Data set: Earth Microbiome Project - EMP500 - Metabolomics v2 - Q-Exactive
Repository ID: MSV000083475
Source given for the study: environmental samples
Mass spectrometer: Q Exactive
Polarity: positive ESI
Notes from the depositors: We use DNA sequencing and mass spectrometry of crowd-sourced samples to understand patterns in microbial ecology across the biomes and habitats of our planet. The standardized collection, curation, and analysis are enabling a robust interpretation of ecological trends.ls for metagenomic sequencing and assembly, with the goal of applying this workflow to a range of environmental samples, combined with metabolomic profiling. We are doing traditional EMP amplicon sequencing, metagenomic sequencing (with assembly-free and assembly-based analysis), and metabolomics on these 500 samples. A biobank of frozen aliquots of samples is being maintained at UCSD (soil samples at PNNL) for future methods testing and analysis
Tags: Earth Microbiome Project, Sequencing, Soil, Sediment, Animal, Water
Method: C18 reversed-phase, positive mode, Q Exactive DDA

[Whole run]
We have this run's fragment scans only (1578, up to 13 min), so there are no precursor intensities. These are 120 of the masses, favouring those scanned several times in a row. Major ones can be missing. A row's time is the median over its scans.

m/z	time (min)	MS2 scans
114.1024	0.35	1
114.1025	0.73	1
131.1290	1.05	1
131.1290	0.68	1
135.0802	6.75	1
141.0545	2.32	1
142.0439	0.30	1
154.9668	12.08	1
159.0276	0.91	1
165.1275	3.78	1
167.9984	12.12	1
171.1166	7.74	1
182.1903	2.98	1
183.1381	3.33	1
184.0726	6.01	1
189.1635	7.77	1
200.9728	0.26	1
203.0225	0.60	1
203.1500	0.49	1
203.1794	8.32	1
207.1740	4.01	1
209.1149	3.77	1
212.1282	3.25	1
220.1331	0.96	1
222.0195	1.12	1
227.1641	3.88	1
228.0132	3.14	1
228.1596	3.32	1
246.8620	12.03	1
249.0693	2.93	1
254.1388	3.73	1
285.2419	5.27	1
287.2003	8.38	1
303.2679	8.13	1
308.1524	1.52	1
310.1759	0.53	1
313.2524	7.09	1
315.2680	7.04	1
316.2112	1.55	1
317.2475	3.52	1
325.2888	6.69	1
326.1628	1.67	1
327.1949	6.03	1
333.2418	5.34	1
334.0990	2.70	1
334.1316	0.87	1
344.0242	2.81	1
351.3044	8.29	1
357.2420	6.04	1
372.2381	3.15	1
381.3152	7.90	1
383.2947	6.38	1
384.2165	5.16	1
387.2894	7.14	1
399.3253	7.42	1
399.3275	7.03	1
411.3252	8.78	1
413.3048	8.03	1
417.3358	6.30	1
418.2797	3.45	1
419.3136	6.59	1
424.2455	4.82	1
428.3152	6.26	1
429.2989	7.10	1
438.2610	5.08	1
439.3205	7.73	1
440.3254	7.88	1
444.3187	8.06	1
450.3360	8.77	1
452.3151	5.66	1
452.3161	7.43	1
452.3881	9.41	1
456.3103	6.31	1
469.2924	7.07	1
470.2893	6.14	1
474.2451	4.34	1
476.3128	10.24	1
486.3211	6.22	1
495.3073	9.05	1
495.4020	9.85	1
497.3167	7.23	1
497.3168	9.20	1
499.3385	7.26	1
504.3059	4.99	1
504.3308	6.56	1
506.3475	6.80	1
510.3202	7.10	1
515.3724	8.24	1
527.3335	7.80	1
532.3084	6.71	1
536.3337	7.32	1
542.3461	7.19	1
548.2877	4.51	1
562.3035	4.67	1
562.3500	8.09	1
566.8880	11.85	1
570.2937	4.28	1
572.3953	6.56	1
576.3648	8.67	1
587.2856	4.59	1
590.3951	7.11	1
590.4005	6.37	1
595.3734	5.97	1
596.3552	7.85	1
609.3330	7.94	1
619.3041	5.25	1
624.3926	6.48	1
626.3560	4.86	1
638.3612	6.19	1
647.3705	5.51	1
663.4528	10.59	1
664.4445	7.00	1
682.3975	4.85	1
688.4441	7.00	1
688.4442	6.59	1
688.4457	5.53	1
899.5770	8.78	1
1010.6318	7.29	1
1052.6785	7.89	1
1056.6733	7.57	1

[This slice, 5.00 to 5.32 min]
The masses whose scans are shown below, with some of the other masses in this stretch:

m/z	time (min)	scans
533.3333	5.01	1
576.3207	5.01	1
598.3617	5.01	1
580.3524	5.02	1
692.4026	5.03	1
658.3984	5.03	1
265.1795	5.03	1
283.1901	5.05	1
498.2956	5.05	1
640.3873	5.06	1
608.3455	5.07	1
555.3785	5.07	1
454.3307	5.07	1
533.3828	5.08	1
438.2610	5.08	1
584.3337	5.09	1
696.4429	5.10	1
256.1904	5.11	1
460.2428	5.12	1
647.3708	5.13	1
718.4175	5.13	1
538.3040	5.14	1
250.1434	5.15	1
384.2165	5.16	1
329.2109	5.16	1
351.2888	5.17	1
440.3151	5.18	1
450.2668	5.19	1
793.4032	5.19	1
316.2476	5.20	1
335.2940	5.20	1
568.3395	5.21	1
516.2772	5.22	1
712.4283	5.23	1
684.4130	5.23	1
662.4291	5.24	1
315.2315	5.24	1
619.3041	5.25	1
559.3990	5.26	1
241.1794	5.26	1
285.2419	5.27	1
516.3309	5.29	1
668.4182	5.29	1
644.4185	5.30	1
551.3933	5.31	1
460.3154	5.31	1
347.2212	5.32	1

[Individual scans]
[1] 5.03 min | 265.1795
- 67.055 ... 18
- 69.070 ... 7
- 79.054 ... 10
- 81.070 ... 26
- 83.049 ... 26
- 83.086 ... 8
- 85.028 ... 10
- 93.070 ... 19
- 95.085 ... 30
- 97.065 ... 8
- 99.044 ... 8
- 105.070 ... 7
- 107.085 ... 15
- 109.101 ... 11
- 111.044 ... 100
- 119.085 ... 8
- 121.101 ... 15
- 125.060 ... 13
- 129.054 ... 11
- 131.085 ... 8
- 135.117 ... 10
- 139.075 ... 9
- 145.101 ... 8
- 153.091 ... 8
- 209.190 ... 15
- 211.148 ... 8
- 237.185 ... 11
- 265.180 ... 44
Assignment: Assigned ions: 111.044 C6H7O2+, 95.085 C7H11+. Composition C16H25O3+; not identified further. (p = 0.99)

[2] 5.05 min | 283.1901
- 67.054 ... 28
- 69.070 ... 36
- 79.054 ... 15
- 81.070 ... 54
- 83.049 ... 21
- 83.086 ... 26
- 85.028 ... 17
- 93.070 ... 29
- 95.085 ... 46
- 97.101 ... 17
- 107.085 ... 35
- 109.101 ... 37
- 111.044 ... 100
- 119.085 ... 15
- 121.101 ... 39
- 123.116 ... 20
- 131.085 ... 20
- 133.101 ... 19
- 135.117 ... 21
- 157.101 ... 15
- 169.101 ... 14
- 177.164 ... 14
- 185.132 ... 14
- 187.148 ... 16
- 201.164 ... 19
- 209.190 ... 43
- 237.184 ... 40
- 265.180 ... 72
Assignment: Composition C16H27O4+; not identified further. (p = 1.00)

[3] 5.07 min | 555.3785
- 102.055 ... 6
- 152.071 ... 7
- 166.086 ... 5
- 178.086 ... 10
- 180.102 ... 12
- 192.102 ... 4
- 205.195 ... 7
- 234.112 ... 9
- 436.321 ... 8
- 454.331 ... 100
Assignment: Assigned product ions: 454.331 C29H44NO3+, 180.102 C10H14NO2+. Tentative composition C33H51N2O5+. (p = 0.78)

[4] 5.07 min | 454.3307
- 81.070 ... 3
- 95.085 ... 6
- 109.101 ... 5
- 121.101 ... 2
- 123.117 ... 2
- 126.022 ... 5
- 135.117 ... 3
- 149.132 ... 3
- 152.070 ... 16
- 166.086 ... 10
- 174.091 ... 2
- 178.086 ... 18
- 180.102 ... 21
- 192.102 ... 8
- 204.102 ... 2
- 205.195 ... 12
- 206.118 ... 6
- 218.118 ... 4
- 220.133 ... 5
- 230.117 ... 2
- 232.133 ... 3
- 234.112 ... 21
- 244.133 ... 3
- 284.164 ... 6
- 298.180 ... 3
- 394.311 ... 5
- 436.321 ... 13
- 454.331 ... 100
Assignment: Composition C29H44NO3+; not identified further. (p = 0.99)

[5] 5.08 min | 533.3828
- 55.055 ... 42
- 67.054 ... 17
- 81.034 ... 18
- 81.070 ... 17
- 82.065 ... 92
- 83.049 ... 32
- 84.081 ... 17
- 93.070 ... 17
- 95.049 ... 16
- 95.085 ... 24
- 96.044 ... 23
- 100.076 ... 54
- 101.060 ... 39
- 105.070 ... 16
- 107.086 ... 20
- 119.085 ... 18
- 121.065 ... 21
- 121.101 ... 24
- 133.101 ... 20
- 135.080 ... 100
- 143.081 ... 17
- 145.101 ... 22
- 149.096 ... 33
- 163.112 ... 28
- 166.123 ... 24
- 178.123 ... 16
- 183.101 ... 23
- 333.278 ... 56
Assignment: Low-mass fragments fit 135.080 C9H11O+, 101.060 C5H9O2+, 100.076 C5H10NO+, 82.065 C5H8N+, 55.055 C4H7+. No confident formula. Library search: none.

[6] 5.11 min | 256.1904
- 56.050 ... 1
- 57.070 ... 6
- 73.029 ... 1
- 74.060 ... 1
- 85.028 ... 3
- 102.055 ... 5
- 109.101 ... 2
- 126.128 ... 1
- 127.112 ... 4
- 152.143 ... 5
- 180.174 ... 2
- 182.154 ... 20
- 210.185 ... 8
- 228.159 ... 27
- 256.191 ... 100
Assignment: Composition C14H26NO3+; not identified further. (p = 0.98)

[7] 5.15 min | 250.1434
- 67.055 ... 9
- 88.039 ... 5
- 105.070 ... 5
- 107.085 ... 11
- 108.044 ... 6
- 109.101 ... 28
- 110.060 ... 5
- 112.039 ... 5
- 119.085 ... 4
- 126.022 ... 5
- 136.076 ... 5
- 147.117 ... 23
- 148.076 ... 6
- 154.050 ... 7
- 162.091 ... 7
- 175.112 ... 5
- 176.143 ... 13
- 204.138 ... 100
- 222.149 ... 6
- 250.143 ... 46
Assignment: Composition C14H20NO3+; not identified further. (p = 0.99)

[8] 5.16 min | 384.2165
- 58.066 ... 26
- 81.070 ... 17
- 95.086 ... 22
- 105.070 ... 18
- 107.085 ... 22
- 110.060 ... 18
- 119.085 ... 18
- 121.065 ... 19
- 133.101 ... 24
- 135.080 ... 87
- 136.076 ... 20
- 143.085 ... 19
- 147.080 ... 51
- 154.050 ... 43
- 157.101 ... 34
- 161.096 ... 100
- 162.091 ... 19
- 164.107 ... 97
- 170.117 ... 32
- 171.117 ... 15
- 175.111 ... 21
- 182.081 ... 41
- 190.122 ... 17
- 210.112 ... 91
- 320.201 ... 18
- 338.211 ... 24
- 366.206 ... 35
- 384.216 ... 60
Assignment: Composition C23H30NO4+; not identified further. (p = 0.99)

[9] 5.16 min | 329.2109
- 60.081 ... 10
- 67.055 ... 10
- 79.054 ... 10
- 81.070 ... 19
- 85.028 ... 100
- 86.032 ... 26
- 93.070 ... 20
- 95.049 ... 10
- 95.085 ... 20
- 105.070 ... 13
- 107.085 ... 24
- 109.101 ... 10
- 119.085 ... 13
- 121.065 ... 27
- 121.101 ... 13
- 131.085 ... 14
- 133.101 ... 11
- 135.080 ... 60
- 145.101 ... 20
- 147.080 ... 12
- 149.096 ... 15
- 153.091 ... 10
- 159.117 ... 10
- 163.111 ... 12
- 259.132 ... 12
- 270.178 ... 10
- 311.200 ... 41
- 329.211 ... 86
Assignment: Composition C21H29O3+; not identified further. (p = 1.00)

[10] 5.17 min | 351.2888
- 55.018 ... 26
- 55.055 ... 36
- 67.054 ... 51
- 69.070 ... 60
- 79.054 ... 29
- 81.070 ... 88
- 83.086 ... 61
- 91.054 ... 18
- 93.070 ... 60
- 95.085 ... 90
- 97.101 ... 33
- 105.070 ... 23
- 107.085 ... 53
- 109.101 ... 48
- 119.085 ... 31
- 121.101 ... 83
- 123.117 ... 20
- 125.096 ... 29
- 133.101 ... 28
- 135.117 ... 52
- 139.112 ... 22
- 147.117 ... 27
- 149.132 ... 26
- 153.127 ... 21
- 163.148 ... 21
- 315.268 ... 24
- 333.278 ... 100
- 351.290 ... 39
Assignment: Peaks explained: 333.278 C22H37O2+, 95.085 C7H11+, 83.086 C6H11+, 81.070 C6H9+. Level 3: related to FA 18:2;O, with +C4H6 (+54.0470 Da). Likely C22H38O3, observed as [M+H]+. The formula is firmer than the structure.

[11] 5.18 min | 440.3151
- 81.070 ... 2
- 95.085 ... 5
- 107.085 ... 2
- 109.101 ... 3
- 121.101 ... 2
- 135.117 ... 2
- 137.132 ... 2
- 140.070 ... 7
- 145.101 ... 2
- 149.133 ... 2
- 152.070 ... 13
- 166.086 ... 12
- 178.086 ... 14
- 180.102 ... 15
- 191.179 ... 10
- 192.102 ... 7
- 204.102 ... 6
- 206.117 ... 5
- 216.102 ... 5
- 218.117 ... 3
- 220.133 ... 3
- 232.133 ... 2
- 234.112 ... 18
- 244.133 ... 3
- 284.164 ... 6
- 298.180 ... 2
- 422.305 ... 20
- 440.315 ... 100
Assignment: Composition C28H42NO3+; not identified further. (p = 0.99)

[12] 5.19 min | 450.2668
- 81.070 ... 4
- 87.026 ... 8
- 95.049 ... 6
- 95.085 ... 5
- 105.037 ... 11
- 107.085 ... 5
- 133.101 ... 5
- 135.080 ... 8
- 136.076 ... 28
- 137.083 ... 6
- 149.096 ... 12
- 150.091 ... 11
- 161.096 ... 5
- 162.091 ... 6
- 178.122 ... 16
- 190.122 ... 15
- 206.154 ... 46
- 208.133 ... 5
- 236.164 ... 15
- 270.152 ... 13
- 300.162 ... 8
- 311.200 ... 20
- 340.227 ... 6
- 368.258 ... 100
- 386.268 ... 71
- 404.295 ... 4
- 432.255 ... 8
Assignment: Tentative composition C25H40NO4S+. (p = 0.76)

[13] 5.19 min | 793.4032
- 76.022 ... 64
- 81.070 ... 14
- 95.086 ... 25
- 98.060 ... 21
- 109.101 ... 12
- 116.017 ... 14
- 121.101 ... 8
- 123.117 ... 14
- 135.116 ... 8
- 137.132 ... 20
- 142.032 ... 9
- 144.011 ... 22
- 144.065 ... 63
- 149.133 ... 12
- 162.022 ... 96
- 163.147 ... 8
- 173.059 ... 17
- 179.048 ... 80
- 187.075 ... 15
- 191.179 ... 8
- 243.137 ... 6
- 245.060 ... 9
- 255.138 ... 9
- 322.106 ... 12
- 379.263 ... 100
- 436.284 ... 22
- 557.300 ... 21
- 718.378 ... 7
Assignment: Low-mass fragments fit 144.065 C6H10NO3+, 137.132 C10H17+, 98.060 C5H8NO+, 95.086 C7H11+, 81.070 C6H9+. No confident formula. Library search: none.

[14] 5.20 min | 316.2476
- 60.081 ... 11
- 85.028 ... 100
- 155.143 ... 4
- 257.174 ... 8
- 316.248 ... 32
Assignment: The precursor loses C3H9N (trimethylamine) to 257.174. Characteristic ions: 85.028 acylcarnitine marker, 60.081 protonated trimethylamine. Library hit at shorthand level: CAR 10:0 | C17H33NO4 | [M+H]+.

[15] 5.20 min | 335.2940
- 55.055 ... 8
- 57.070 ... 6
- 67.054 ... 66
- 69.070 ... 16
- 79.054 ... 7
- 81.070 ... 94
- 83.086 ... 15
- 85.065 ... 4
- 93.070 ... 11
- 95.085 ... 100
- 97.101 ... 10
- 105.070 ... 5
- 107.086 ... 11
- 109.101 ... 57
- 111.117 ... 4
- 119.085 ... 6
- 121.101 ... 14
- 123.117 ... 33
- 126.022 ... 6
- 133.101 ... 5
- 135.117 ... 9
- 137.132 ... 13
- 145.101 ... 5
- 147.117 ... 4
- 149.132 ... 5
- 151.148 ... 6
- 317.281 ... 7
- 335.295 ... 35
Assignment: Fragments: 109.101 C8H13+, 95.085 C7H11+, 81.070 C6H9+, 67.054 C5H7+. Composition C22H39O2+; not identified further. (p = 1.00)

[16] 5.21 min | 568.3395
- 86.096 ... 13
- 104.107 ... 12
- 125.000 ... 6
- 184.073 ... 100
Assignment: Level 3: LPC 22:6 | C30H50NO7P | [M+H]+. The chain is known only by its carbons and double bonds.

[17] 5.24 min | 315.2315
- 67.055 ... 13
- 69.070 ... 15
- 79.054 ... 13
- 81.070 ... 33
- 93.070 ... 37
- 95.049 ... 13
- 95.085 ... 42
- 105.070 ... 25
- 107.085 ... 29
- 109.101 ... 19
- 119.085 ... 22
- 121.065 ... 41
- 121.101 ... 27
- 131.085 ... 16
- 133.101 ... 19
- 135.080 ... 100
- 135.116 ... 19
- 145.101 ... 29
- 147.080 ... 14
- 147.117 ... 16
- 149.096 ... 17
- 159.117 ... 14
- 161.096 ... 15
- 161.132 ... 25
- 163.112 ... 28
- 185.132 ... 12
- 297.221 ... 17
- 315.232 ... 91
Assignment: Assigned product ions: 135.080 C9H11O+, 95.085 C7H11+. C21H31O2+; most likely C21H30O2 as [M+H]+. No structure assigned. (p = 0.71)

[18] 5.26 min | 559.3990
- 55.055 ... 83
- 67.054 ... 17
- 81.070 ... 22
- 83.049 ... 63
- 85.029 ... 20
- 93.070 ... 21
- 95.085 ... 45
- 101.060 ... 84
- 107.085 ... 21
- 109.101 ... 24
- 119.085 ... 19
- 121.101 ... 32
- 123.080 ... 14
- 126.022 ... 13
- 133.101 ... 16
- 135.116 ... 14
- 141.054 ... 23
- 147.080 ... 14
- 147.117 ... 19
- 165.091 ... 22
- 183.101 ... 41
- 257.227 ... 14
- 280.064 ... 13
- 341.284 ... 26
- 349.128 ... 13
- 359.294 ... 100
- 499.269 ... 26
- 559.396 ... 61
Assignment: Composition C34H55O6+; not identified further. (p = 0.93)

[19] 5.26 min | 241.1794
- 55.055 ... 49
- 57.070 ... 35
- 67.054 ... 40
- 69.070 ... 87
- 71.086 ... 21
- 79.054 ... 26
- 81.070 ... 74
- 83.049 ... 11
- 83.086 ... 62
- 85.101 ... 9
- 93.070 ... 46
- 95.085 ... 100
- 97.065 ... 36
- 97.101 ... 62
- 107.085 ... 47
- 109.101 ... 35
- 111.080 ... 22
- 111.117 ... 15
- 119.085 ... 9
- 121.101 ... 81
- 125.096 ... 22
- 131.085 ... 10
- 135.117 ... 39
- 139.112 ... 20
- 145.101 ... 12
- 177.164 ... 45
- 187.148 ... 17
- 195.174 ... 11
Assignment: Peaks explained: 97.101 C7H13+, 95.085 C7H11+, 83.086 C6H11+, 81.070 C6H9+, 69.070 C5H9+, 55.055 C4H7+. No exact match. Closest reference: FA 18:2;O ([M+H]+ 297.2424), shifted by -56.0626 (-C4H8). Likely C14H24O3, observed as [M+H]+. Probably C4H8 fewer (shorter chain); the site is not known. The formula is firmer than the structure.

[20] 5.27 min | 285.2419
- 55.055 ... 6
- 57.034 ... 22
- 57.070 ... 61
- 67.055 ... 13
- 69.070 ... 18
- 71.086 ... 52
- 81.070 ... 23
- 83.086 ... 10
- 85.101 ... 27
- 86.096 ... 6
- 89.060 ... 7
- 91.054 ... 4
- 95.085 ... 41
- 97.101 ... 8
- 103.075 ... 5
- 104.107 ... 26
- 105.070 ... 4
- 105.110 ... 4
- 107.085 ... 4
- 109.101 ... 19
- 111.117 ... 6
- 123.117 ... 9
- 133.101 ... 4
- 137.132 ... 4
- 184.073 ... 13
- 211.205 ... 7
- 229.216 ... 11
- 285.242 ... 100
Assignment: Fragment formulas: 71.086 C5H11+, 57.070 C4H9+. [M+H-H2O]+ of MG 14:0, C17H34O4; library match, given at the level the spectrum supports.

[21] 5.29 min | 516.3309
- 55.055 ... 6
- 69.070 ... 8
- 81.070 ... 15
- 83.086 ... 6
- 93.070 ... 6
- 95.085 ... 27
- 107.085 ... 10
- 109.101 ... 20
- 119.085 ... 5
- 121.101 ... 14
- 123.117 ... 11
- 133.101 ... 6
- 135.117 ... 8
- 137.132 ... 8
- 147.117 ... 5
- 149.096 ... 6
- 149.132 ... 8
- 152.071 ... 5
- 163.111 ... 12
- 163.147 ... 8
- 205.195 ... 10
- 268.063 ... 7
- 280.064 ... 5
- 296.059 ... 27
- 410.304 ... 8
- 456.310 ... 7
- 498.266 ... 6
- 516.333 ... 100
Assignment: Losses from the precursor: C2H4O2 to 456.310. Tentative composition C30H46NO6+. Another ion of the same compound would help confirm this. (p = 0.69)

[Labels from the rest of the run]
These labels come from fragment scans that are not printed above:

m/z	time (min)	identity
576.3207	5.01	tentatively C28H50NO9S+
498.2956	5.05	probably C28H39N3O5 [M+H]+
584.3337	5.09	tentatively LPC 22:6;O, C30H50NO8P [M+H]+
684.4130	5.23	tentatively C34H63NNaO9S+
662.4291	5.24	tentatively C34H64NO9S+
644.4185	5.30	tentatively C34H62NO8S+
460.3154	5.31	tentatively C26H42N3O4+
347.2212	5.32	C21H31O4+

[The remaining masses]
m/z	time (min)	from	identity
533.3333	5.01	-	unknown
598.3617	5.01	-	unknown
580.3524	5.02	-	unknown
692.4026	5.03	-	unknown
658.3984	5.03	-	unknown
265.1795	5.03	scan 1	C16H25O3+
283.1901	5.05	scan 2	C16H27O4+
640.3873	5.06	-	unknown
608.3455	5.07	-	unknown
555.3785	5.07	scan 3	tentatively C33H51N2O5+
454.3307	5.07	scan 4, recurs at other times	C29H44NO3+ (perhaps background, or a peak's tail)
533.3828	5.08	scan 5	unknown
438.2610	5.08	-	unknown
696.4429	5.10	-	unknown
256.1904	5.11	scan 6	C14H26NO3+
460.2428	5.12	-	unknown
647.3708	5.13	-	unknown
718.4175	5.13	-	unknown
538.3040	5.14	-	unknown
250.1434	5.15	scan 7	C14H20NO3+
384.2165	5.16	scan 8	C23H30NO4+
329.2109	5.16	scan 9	C21H29O3+
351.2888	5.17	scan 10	probably C22H38O3 [M+H]+
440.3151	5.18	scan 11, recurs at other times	C28H42NO3+ (perhaps background, or a peak's tail)
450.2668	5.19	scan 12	tentatively C25H40NO4S+
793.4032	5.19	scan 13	unknown
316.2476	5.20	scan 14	putatively CAR 10:0, C17H33NO4 [M+H]+
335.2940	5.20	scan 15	C22H39O2+
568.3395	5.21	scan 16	LPC 22:6, C30H50NO7P [M+H]+
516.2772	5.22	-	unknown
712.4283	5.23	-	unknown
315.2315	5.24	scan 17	probably C21H30O2 [M+H]+
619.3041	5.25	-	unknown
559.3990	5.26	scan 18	C34H55O6+
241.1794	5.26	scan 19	probably C14H24O3 [M+H]+
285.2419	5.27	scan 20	putatively MG 14:0, C17H34O4 [M+H-H2O]+
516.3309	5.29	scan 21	tentatively C30H46NO6+
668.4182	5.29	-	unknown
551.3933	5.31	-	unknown